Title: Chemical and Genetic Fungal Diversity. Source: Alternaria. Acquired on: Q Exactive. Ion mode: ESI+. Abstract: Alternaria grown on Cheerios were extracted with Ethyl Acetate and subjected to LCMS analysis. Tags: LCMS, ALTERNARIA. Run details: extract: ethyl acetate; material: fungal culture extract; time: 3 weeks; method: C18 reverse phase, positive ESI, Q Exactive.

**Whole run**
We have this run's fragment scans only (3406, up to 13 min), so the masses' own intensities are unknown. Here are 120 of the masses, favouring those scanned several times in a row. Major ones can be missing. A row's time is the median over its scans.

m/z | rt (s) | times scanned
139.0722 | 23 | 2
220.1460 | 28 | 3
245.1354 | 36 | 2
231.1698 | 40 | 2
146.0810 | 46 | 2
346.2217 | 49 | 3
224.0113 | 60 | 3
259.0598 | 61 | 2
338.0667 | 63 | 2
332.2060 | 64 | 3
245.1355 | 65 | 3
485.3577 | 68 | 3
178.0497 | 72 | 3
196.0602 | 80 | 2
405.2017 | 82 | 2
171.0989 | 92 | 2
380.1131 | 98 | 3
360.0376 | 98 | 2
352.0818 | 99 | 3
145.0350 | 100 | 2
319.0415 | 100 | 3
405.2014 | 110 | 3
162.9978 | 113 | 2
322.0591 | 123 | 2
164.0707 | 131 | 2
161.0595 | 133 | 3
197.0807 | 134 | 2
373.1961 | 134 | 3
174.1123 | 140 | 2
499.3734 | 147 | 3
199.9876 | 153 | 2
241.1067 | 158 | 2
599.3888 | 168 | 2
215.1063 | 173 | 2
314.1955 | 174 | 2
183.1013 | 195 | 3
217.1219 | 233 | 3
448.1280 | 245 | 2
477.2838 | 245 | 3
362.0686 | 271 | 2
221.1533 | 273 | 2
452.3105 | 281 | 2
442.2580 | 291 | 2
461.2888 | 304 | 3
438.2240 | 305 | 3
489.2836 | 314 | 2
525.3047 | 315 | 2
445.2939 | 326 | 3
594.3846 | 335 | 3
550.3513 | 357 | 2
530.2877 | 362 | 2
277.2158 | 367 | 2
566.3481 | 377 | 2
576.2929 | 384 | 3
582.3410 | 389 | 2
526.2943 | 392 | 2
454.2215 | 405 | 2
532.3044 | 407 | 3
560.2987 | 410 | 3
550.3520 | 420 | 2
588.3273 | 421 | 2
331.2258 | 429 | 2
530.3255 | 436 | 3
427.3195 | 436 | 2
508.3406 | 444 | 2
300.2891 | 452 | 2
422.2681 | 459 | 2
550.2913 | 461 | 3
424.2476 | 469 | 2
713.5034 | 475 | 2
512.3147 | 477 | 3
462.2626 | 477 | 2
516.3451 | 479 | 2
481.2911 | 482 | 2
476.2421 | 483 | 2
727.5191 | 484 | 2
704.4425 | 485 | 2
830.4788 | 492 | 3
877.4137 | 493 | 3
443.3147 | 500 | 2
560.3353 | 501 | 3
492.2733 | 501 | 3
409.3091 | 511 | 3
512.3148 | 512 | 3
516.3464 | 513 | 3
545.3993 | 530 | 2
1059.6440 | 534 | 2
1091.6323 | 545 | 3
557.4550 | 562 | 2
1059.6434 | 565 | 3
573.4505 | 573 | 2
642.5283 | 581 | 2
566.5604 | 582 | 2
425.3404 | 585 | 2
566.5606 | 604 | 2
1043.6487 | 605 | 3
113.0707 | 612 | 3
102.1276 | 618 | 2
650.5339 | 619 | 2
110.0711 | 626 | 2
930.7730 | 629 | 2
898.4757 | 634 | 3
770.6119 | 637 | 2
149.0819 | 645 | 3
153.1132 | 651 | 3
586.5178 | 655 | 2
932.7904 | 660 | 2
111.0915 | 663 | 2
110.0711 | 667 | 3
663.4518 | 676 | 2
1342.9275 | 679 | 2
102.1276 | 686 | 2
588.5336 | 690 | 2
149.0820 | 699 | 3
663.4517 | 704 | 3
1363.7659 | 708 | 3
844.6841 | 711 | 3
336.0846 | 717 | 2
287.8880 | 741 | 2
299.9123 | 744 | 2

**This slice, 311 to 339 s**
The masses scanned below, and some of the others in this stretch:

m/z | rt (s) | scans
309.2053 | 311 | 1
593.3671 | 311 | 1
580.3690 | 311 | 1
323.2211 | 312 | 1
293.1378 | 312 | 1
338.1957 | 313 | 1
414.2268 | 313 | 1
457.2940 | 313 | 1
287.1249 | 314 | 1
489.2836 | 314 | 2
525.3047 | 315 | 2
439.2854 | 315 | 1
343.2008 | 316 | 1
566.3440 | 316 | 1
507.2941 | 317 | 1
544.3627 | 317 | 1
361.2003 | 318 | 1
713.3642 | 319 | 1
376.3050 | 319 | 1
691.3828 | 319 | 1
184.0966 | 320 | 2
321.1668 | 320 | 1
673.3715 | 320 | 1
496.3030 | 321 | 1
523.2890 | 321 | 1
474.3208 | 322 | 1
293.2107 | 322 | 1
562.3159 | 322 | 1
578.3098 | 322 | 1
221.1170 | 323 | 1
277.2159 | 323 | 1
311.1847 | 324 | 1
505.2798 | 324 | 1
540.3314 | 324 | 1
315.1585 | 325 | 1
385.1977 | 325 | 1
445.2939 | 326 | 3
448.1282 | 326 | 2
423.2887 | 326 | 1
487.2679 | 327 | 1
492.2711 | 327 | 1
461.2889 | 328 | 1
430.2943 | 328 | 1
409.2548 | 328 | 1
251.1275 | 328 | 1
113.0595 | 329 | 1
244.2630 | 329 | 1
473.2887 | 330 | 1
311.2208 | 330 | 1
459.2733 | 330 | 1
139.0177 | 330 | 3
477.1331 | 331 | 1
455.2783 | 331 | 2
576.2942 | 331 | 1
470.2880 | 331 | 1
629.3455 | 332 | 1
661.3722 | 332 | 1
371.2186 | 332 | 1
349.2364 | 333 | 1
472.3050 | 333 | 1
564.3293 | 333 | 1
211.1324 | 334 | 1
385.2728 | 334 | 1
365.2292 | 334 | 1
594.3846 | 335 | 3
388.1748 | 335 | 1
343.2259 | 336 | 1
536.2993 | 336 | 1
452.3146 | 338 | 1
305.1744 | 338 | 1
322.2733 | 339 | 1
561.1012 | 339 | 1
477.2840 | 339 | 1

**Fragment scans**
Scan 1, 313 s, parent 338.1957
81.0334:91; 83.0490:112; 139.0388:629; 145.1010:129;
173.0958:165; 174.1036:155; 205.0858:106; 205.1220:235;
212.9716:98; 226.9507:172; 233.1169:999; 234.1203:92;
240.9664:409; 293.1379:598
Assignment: Composition C18H28NO5+; not identified further. (p = 0.99).
Fragment ions: 81.0334: C5H5O+; 83.0490: C5H7O+; 139.0388: C7H7O3+; 145.1010: C11H13+; 173.0958: C12H13O+; 174.1036: C12H14O+•; 205.0858: C12H13O3+; 205.1220: C13H17O2+; 233.1169: C14H17O3+; 293.1379: C16H21O5+ loss of C2H7N

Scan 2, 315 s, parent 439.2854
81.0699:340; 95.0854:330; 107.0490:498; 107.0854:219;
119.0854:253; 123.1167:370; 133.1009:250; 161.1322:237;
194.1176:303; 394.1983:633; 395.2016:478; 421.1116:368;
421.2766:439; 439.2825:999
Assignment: Ion formula probably C28H39O4+. This scan alone may not settle the call. (p = 0.87).
Fragment ions: 81.0699: C6H9+; 95.0854: C7H11+; 107.0490: C7H7O+; 107.0854: C8H11+; 119.0854: C9H11+; 123.1167: C9H15+; 133.1009: C10H13+; 161.1322: C12H17+; 439.2825: C28H39O4+ (precursor)

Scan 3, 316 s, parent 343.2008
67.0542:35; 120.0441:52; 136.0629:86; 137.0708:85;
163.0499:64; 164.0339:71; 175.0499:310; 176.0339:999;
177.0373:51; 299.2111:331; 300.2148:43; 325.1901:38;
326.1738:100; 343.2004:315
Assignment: Ion C20H27N2O3+, likely [M+H]+ of C20H26N2O3; structure open. (p = 0.82).
Fragment ions: 120.0441: C7H6NO+; 137.0708: C7H9N2O+; 163.0499: C8H7N2O2+; 164.0339: C8H6NO3+; 175.0499: C9H7N2O2+; 176.0339: C9H6NO3+; 299.2111: C19H27N2O+ loss of CO2; 326.1738: C20H24NO3+ loss of NH3; 343.2004: C20H27N2O3+ (precursor)

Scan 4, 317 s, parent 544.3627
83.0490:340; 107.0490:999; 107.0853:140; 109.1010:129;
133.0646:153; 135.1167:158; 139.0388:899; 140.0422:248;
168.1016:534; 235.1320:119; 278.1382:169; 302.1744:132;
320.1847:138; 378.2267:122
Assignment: Ion formula probably C32H50NO6+. (p = 0.63).
Fragment ions: 83.0490: C5H7O+; 107.0490: C7H7O+; 107.0853: C8H11+; 109.1010: C8H13+; 133.0646: C9H9O+; 135.1167: C10H15+; 139.0388: C7H7O3+; 168.1016: C9H14NO2+; 235.1320: C14H19O3+; 278.1382: C15H20NO4+; 302.1744: C18H24NO3+; 320.1847: C18H26NO4+; 378.2267: C21H32NO5+

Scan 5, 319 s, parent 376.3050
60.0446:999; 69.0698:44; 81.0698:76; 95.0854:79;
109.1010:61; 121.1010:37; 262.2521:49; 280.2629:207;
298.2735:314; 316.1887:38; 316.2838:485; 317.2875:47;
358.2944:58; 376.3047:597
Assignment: Composition C20H42NO5+; not identified further. (p = 1.00).
Fragment ions: 60.0446: C2H6NO+; 69.0698: C5H9+; 81.0698: C6H9+; 95.0854: C7H11+; 109.1010: C8H13+; 262.2521: C18H32N+; 280.2629: C18H34NO+; 298.2735: C18H36NO2+ loss of C2H6O3; 316.2838: C18H38NO3+ loss of C2H4O2; 358.2944: C20H40NO4+ loss of H2O; 376.3047: C20H42NO5+ (precursor)

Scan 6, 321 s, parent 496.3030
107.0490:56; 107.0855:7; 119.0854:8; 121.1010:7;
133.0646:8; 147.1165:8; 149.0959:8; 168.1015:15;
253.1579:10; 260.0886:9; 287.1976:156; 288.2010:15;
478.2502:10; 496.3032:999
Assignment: Composition C28H43NNaO5+; not identified further. Another ion of the same compound would help confirm this. (p = 0.97).
Fragment ions: 107.0490: C7H7O+; 107.0855: C8H11+; 119.0854: C9H11+; 133.0646: C9H9O+; 147.1165: C11H15+; 149.0959: C10H13O+; 168.1015: C9H14NO2+; 253.1579: C18H21O+; 260.0886: C12H15NNaO4+; 287.1976: C17H28NaO2+; 496.3032: C28H43NNaO5+ (precursor)

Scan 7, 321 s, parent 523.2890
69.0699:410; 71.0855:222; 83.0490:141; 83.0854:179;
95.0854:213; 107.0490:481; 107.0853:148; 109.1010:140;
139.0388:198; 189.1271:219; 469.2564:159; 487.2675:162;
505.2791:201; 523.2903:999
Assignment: Composition C28H43O9+; not identified further. (p = 0.96).
Fragment ions: 69.0699: C5H9+; 71.0855: C5H11+; 83.0490: C5H7O+; 83.0854: C6H11+; 95.0854: C7H11+; 107.0490: C7H7O+; 107.0853: C8H11+; 109.1010: C8H13+; 139.0388: C7H7O3+; 189.1271: C13H17O+; 469.2564: C28H37O6+ loss of 3 H2O; 487.2675: C28H39O7+ loss of 2 H2O; 505.2791: C28H41O8+ loss of H2O; 523.2903: C28H43O9+ (precursor)

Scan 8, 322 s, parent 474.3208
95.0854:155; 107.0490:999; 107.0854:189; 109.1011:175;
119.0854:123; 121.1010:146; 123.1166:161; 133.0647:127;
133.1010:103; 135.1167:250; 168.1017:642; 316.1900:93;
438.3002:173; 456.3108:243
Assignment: Composition C28H44NO5+; not identified further. (p = 0.99).
Fragment ions: 95.0854: C7H11+; 107.0490: C7H7O+; 107.0854: C8H11+; 109.1011: C8H13+; 119.0854: C9H11+; 123.1166: C9H15+; 133.0647: C9H9O+; 133.1010: C10H13+; 135.1167: C10H15+; 168.1017: C9H14NO2+; 316.1900: C19H26NO3+; 438.3002: C28H40NO3+ loss of 2 H2O; 456.3108: C28H42NO4+ loss of H2O

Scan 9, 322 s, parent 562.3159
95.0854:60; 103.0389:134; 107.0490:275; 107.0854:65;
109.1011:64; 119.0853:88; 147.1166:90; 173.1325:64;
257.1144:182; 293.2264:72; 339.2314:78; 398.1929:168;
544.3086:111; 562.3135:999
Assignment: Low-mass fragments fit 173.1325 C13H17+, 147.1166 C11H15+, 119.0853 C9H11+, 109.1011 C8H13+, 107.0854 C8H11+, 107.0490 C7H7O+, 103.0389 C4H7O3+, 95.0854 C7H11+. Formula: undetermined. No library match.

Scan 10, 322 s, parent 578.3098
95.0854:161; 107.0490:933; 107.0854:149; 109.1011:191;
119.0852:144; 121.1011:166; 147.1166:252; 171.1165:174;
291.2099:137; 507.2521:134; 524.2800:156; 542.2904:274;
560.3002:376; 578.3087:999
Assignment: Formula only (level 4): ion C34H44NO7+; adduct uncertain.
Fragment ions: 95.0854: C7H11+; 107.0490: C7H7O+; 107.0854: C8H11+; 109.1011: C8H13+; 119.0852: C9H11+; 147.1166: C11H15+; 171.1165: C13H15+; 291.2099: C22H27+; 507.2521: C34H35O4+; 524.2800: C34H38NO4+ loss of 3 H2O; 542.2904: C34H40NO5+ loss of 2 H2O; 560.3002: C34H42NO6+ loss of H2O; 578.3087: C34H44NO7+ (precursor)

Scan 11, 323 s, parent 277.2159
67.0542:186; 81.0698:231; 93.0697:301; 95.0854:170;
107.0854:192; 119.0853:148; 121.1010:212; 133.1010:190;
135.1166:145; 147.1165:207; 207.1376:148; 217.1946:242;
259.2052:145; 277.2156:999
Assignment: Losses from the precursor: H2O to 259.2052, C2H4O2 to 217.1946. Low-mass fragments fit 147.1165 C11H15+, 135.1166 C10H15+, 133.1010 C10H13+, 119.0853 C9H11+, 107.0854 C8H11+, 95.0854 C7H11+, 93.0697 C7H9+, 81.0698 C6H9+, 67.0542 C5H7+. Formula: undetermined. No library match.

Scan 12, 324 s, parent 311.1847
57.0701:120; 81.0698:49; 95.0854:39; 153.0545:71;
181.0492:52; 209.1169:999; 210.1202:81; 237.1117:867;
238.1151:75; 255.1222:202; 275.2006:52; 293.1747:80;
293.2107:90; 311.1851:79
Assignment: Composition C17H27O5+; not identified further. (p = 0.99).
Fragment ions: 57.0701: C4H9+; 81.0698: C6H9+; 153.0545: C8H9O3+; 181.0492: C9H9O4+; 209.1169: C12H17O3+; 237.1117: C13H17O4+ loss of C4H10O; 255.1222: C13H19O5+ loss of C4H8; 293.1747: C17H25O4+ loss of H2O; 311.1851: C17H27O5+ (precursor)

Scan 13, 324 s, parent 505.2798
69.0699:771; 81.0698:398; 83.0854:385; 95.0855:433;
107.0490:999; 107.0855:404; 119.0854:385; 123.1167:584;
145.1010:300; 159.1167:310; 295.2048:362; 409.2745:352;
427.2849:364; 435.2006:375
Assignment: Ion formula probably C28H41O8+. This scan alone may not settle the call. (p = 0.71).
Fragment ions: 69.0699: C5H9+; 81.0698: C6H9+; 83.0854: C6H11+; 95.0855: C7H11+; 107.0490: C7H7O+; 107.0855: C8H11+; 119.0854: C9H11+; 123.1167: C9H15+; 145.1010: C11H13+; 159.1167: C12H15+; 295.2048: C21H27O+; 409.2745: C27H37O3+ loss of CH4O5; 427.2849: C27H39O4+ loss of CH2O4; 435.2006: C23H31O8+ loss of C5H10

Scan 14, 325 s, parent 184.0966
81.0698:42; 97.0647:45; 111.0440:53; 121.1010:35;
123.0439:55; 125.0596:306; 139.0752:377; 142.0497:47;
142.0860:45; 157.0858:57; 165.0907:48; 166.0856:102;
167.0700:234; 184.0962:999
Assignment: Ion C9H14NO3+, likely [M+H]+ of C9H13NO3; structure open. (p = 0.93).
Fragment ions: 81.0698: C6H9+; 97.0647: C6H9O+ loss of C3H5NO2; 111.0440: C6H7O2+ loss of C3H7NO; 123.0439: C7H7O2+ loss of C2H7NO; 125.0596: C7H9O2+ loss of C2H5NO; 139.0752: C8H11O2+ loss of CH3NO; 142.0497: C6H8NO3+ loss of C3H6; 142.0860: C7H12NO2+ loss of C2H2O; 157.0858: C8H13O3+ loss of HCN; 166.0856: C9H12NO2+ loss of H2O; 167.0700: C9H11O3+ loss of NH3; 184.0962: C9H14NO3+ (precursor)
Possible structures for C9H13NO3 [M+H]+ (probability): 3-Aipta, CC(=O)C1=C(O)C(C(C)C)NC1=O (0.20); none of these (0.80)

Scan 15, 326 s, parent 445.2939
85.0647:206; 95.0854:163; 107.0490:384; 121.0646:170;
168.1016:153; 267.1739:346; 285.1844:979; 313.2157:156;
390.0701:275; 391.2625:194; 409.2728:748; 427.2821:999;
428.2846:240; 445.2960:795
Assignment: Composition C27H41O5+; not identified further. (p = 1.00). Class: Steroids and steroid derivatives.
Fragment ions: 85.0647: C5H9O+; 95.0854: C7H11+; 107.0490: C7H7O+; 121.0646: C8H9O+; 267.1739: C19H23O+; 285.1844: C19H25O2+; 313.2157: C21H29O2+; 391.2625: C27H35O2+ loss of 3 H2O; 409.2728: C27H37O3+ loss of 2 H2O; 427.2821: C27H39O4+ loss of H2O; 445.2960: C27H41O5+ (precursor)

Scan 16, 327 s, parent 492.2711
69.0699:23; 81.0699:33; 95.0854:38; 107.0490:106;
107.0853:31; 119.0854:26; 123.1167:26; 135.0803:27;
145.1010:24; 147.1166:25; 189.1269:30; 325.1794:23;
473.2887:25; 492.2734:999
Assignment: Ion C28H39NNaO5+, likely [M+Na]+ of C28H39NO5; structure open. Another ion of the same compound would help confirm this. (p = 0.74).
Fragment ions: 69.0699: C5H9+; 81.0699: C6H9+; 95.0854: C7H11+; 107.0490: C7H7O+; 107.0853: C8H11+; 119.0854: C9H11+; 123.1167: C9H15+; 135.0803: C9H11O+; 145.1010: C11H13+; 147.1166: C11H15+; 189.1269: C13H17O+; 325.1794: C21H25O3+; 492.2734: C28H39NNaO5+ (precursor)

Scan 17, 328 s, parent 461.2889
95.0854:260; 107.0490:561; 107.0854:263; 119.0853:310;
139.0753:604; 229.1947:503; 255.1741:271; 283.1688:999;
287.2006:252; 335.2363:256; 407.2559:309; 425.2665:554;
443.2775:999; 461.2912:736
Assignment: Composition C27H41O6+; not identified further. (p = 0.97).
Fragment ions: 95.0854: C7H11+; 107.0490: C7H7O+; 107.0854: C8H11+; 119.0853: C9H11+; 139.0753: C8H11O2+; 229.1947: C17H25+; 255.1741: C18H23O+; 283.1688: C19H23O2+; 287.2006: C19H27O2+; 335.2363: C24H31O+; 407.2559: C27H35O3+ loss of 3 H2O; 425.2665: C27H37O4+ loss of 2 H2O; 443.2775: C27H39O5+ loss of H2O; 461.2912: C27H41O6+ (precursor)

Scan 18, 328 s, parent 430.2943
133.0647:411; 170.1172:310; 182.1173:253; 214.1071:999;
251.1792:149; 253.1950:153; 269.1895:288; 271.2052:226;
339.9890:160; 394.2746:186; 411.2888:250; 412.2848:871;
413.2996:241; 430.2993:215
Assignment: C26H39NO4, [M+H]+: CCC(C)c1c(O)c(C(=O)C2C3C(C)CC(C)CC3C=CC2C2(C)OC2C)c(O)n1C or an isomer (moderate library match).
Fragment ions: 170.1172: C9H16NO2+; 182.1173: C10H16NO2+; 214.1071: C10H16NO4+; 394.2746: C26H36NO2+ loss of 2 H2O; 412.2848: C26H38NO3+ loss of H2O; 430.2993: C26H40NO4+ (precursor)

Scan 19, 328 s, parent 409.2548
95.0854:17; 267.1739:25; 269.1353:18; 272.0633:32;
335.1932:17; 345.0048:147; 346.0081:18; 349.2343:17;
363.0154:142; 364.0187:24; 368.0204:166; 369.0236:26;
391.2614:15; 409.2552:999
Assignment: Ion formula probably C21H38NaO6+. Another ion of the same compound would help confirm this.

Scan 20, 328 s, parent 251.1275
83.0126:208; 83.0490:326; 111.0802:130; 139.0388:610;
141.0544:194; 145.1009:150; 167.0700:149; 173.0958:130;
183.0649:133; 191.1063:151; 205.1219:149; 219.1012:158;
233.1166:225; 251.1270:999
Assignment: Ion C14H19O4+, likely [M+H]+ of C14H18O4; structure open. (p = 0.88). Class: Pyrans.
Fragment ions: 83.0126: C4H3O2+; 83.0490: C5H7O+; 111.0802: C7H11O+; 139.0388: C7H7O3+; 141.0544: C7H9O3+; 145.1009: C11H13+; 167.0700: C9H11O3+ loss of C5H8O; 173.0958: C12H13O+ loss of C2H6O3; 183.0649: C9H11O4+ loss of C5H8; 191.1063: C12H15O2+ loss of C2H4O2; 205.1219: C13H17O2+ loss of CH2O2; 219.1012: C13H15O3+ loss of CH4O; 233.1166: C14H17O3+ loss of H2O; 251.1270: C14H19O4+ (precursor)
Possible structures (probability): CC=C(C)C1OC1(C)c1cc(OC)c(C)c(=O)o1 as [M+H]+ (in silico) (0.09); COc1cc(C(C)(O)C=C(C)C(C)O)oc(=O)c1C as [M+H-H2O]+ (0.03); none of these (0.88)

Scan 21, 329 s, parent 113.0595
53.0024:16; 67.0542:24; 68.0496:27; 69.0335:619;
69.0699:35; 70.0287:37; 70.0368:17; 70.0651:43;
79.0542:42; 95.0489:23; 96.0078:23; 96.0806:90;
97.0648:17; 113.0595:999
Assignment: Composition C6H9O2+; not identified further. (p = 1.00).
Fragment ions: 69.0335: C4H5O+ loss of C2H4O; 69.0699: C5H9+ loss of CO2; 113.0595: C6H9O2+ (precursor)
Possible structures for C6H10O3 [M+H-H2O]+ (probability): (Hydroxyethyl)methacrylate, C=C(C)C(=O)OCCO (0.39); none of these (0.61)

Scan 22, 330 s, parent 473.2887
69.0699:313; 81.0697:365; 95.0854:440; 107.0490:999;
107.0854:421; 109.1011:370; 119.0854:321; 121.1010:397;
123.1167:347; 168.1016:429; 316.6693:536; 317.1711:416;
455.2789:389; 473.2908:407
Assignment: Composition C28H41O6+; not identified further. This scan alone may not settle the call. (p = 0.94).
Fragment ions: 69.0699: C5H9+; 81.0697: C6H9+; 95.0854: C7H11+; 107.0490: C7H7O+; 107.0854: C8H11+; 109.1011: C8H13+; 119.0854: C9H11+; 123.1167: C9H15+; 455.2789: C28H39O5+ loss of H2O; 473.2908: C28H41O6+ (precursor)

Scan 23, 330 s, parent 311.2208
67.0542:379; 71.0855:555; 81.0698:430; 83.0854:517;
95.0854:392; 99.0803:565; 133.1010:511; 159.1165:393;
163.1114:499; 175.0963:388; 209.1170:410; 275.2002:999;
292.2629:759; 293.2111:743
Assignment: Composition C18H31O4+; not identified further. (p = 1.00).
Fragment ions: 67.0542: C5H7+; 71.0855: C5H11+; 81.0698: C6H9+; 83.0854: C6H11+; 95.0854: C7H11+; 99.0803: C6H11O+; 133.1010: C10H13+; 159.1165: C12H15+; 163.1114: C11H15O+; 175.0963: C8H15O4+; 209.1170: C12H17O3+; 275.2002: C18H27O2+ loss of 2 H2O; 293.2111: C18H29O3+ loss of H2O

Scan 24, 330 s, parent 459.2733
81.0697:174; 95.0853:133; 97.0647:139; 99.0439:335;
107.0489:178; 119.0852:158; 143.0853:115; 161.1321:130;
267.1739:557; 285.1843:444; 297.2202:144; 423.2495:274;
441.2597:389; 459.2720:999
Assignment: Ion C27H39O6+, likely [M+H]+ of C27H38O6; structure open. (p = 0.81).
Fragment ions: 81.0697: C6H9+; 95.0853: C7H11+; 97.0647: C6H9O+; 99.0439: C5H7O2+; 107.0489: C7H7O+; 119.0852: C9H11+; 143.0853: C11H11+; 161.1321: C12H17+; 267.1739: C19H23O+; 285.1843: C19H25O2+; 297.2202: C21H29O+; 459.2720: C27H39O6+ (precursor)

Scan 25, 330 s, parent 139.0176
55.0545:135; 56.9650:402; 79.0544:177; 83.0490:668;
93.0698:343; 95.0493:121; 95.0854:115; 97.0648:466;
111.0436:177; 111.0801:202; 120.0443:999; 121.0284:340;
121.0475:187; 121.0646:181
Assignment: Likely calcium adduct ion: CaC4H7N2O+. This scan alone may not settle the call. (p = 0.77)

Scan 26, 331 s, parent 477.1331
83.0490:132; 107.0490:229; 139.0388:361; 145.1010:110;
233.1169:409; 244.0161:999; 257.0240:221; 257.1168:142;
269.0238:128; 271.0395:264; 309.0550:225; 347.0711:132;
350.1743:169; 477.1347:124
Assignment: Likely calcium adduct ion: CaC18H31NO9S+. (p = 0.53)

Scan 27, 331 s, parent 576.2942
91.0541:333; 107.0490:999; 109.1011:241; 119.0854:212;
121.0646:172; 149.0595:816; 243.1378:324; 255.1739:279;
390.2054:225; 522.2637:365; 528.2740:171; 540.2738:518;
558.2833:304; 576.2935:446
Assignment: Losses from the precursor: H2O to 558.2833, 2 H2O to 540.2738, 3 H2O to 522.2637. Tentative formulas, best first: C34H42NO7+, score 0.84. Assuming C34H42NO7+: fragment formulas: 558.2833 C34H40NO6+, 540.2738 C34H38NO5+, 528.2740 C33H38NO5+, 522.2637 C34H36NO4+, 390.2054 C25H28NO3+, 255.1739 C18H23O+, 243.1378 C16H19O2+, 149.0595 C9H9O2+, 121.0646 C8H9O+, 119.0854 C9H11+, 109.1011 C8H13+, 107.0490 C7H7O+, 91.0541 C7H7+. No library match.

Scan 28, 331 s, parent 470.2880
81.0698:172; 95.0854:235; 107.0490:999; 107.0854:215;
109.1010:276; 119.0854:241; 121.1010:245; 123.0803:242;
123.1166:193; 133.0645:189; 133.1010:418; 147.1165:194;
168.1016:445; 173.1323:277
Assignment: Comes out with scan 16, and together they fit one molecule, C28H39NO5, as [M+Na]+ there and [M+H]+ here. The ion is then C28H40NO5+.
Fragment ions: 81.0698: C6H9+; 95.0854: C7H11+; 107.0490: C7H7O+; 107.0854: C8H11+; 109.1010: C8H13+; 119.0854: C9H11+; 123.0803: C8H11O+; 123.1166: C9H15+; 133.0645: C9H9O+; 133.1010: C10H13+; 147.1165: C11H15+; 168.1016: C9H14NO2+; 173.1323: C13H17+

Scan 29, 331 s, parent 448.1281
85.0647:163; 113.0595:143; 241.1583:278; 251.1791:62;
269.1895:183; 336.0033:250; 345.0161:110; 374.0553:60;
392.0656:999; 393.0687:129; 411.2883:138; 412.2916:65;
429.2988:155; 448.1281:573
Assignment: Likely metal adduct ion. (p = 0.50)

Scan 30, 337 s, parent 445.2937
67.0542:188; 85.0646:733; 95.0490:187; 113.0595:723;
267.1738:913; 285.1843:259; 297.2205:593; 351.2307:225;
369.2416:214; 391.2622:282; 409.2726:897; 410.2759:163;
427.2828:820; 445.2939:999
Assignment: Composition C27H41O5+; not identified further. (p = 1.00).
Fragment ions: 67.0542: C5H7+; 85.0646: C5H9O+; 95.0490: C6H7O+; 113.0595: C6H9O2+; 267.1738: C19H23O+; 285.1843: C19H25O2+; 297.2205: C21H29O+; 351.2307: C24H31O2+; 369.2416: C24H33O3+ loss of C3H8O2; 391.2622: C27H35O2+ loss of 3 H2O; 409.2726: C27H37O3+ loss of 2 H2O; 427.2828: C27H39O4+ loss of H2O; 445.2939: C27H41O5+ (precursor)

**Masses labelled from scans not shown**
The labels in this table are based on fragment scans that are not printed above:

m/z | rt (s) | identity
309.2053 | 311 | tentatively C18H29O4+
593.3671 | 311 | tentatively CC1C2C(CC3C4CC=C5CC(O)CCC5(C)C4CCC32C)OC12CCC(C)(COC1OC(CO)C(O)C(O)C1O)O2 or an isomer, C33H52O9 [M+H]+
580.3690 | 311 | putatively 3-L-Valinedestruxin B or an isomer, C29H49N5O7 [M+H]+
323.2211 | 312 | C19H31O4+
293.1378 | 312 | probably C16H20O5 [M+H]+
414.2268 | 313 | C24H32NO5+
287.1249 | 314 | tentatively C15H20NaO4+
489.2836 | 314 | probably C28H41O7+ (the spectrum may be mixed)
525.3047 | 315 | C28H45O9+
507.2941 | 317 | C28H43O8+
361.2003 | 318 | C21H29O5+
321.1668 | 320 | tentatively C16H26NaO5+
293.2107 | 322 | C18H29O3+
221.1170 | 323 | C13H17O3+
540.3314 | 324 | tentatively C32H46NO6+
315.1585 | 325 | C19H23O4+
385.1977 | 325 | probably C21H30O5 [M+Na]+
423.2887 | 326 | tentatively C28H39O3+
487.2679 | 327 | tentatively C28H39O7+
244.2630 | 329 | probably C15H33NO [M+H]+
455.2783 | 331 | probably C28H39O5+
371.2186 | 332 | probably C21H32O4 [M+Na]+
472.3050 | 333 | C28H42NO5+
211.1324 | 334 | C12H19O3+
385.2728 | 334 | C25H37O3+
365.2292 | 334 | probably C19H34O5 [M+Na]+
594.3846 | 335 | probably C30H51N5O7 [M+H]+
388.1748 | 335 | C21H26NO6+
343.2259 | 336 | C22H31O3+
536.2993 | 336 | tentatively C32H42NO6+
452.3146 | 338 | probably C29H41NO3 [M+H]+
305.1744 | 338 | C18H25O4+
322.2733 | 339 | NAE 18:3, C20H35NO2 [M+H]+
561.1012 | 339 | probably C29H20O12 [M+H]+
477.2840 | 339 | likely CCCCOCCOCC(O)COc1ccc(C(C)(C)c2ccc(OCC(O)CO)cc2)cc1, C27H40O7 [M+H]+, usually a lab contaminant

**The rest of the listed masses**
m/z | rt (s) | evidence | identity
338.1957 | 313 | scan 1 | C18H28NO5+
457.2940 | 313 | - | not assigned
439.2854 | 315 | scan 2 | tentatively C28H39O4+
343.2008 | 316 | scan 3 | probably C20H26N2O3 [M+H]+
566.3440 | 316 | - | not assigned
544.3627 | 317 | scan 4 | tentatively C32H50NO6+
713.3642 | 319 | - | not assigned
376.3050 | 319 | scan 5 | C20H42NO5+
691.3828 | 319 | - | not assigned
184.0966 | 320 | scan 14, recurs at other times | probably C9H13NO3 [M+H]+ (perhaps background, or a peak's tail)
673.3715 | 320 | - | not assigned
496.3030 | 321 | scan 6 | probably C28H43NNaO5+
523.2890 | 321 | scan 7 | C28H43O9+
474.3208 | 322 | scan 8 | C28H44NO5+
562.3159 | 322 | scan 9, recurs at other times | not assigned (perhaps background, or a peak's tail)
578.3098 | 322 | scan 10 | C34H44NO7+
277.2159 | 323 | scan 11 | not assigned
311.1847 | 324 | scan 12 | C17H27O5+
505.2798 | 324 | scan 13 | tentatively C28H41O8+
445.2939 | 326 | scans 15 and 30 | C27H41O5+
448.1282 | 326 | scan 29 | probably a metal adduct ion
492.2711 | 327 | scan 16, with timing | probably [M+Na]+ of the molecule that gives 470.2880 (C28H39NO5)
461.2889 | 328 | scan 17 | C27H41O6+
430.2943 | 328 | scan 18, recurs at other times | tentatively CCC(C)c1c(O)c(C(=O)C2C3C(C)CC(C)CC3C=CC2C2(C)OC2C)c(O)n1C or an isomer, C26H39NO4 [M+H]+ (perhaps background, or a peak's tail)
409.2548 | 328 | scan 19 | tentatively C21H38NaO6+
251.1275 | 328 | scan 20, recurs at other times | probably C14H18O4 [M+H]+ (perhaps background, or a peak's tail)
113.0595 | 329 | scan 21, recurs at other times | C6H9O2+ (perhaps background, or a peak's tail)
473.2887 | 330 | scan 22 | probably C28H41O6+
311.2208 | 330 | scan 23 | C18H31O4+
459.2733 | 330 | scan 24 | probably C27H38O6 [M+H]+
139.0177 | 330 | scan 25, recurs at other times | probably a calcium adduct ion (perhaps background, or a peak's tail)
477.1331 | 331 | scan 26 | probably a calcium adduct ion
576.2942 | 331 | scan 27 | not assigned
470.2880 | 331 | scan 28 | probably C28H39NO5 [M+H]+
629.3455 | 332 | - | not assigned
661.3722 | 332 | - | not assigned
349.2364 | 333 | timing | probably [M+H]+ of the molecule that gives 371.2186 (C21H32O4)
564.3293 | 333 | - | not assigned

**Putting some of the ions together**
- At 331 s, 2 masses probably come from one molecule, C28H39NO5: 470.2880 [M+H]+ and 492.2711 [M+Na]+.
- At 332 s, 2 masses probably come from one molecule, C21H32O4: 371.2186 [M+Na]+ and 349.2364 [M+H]+.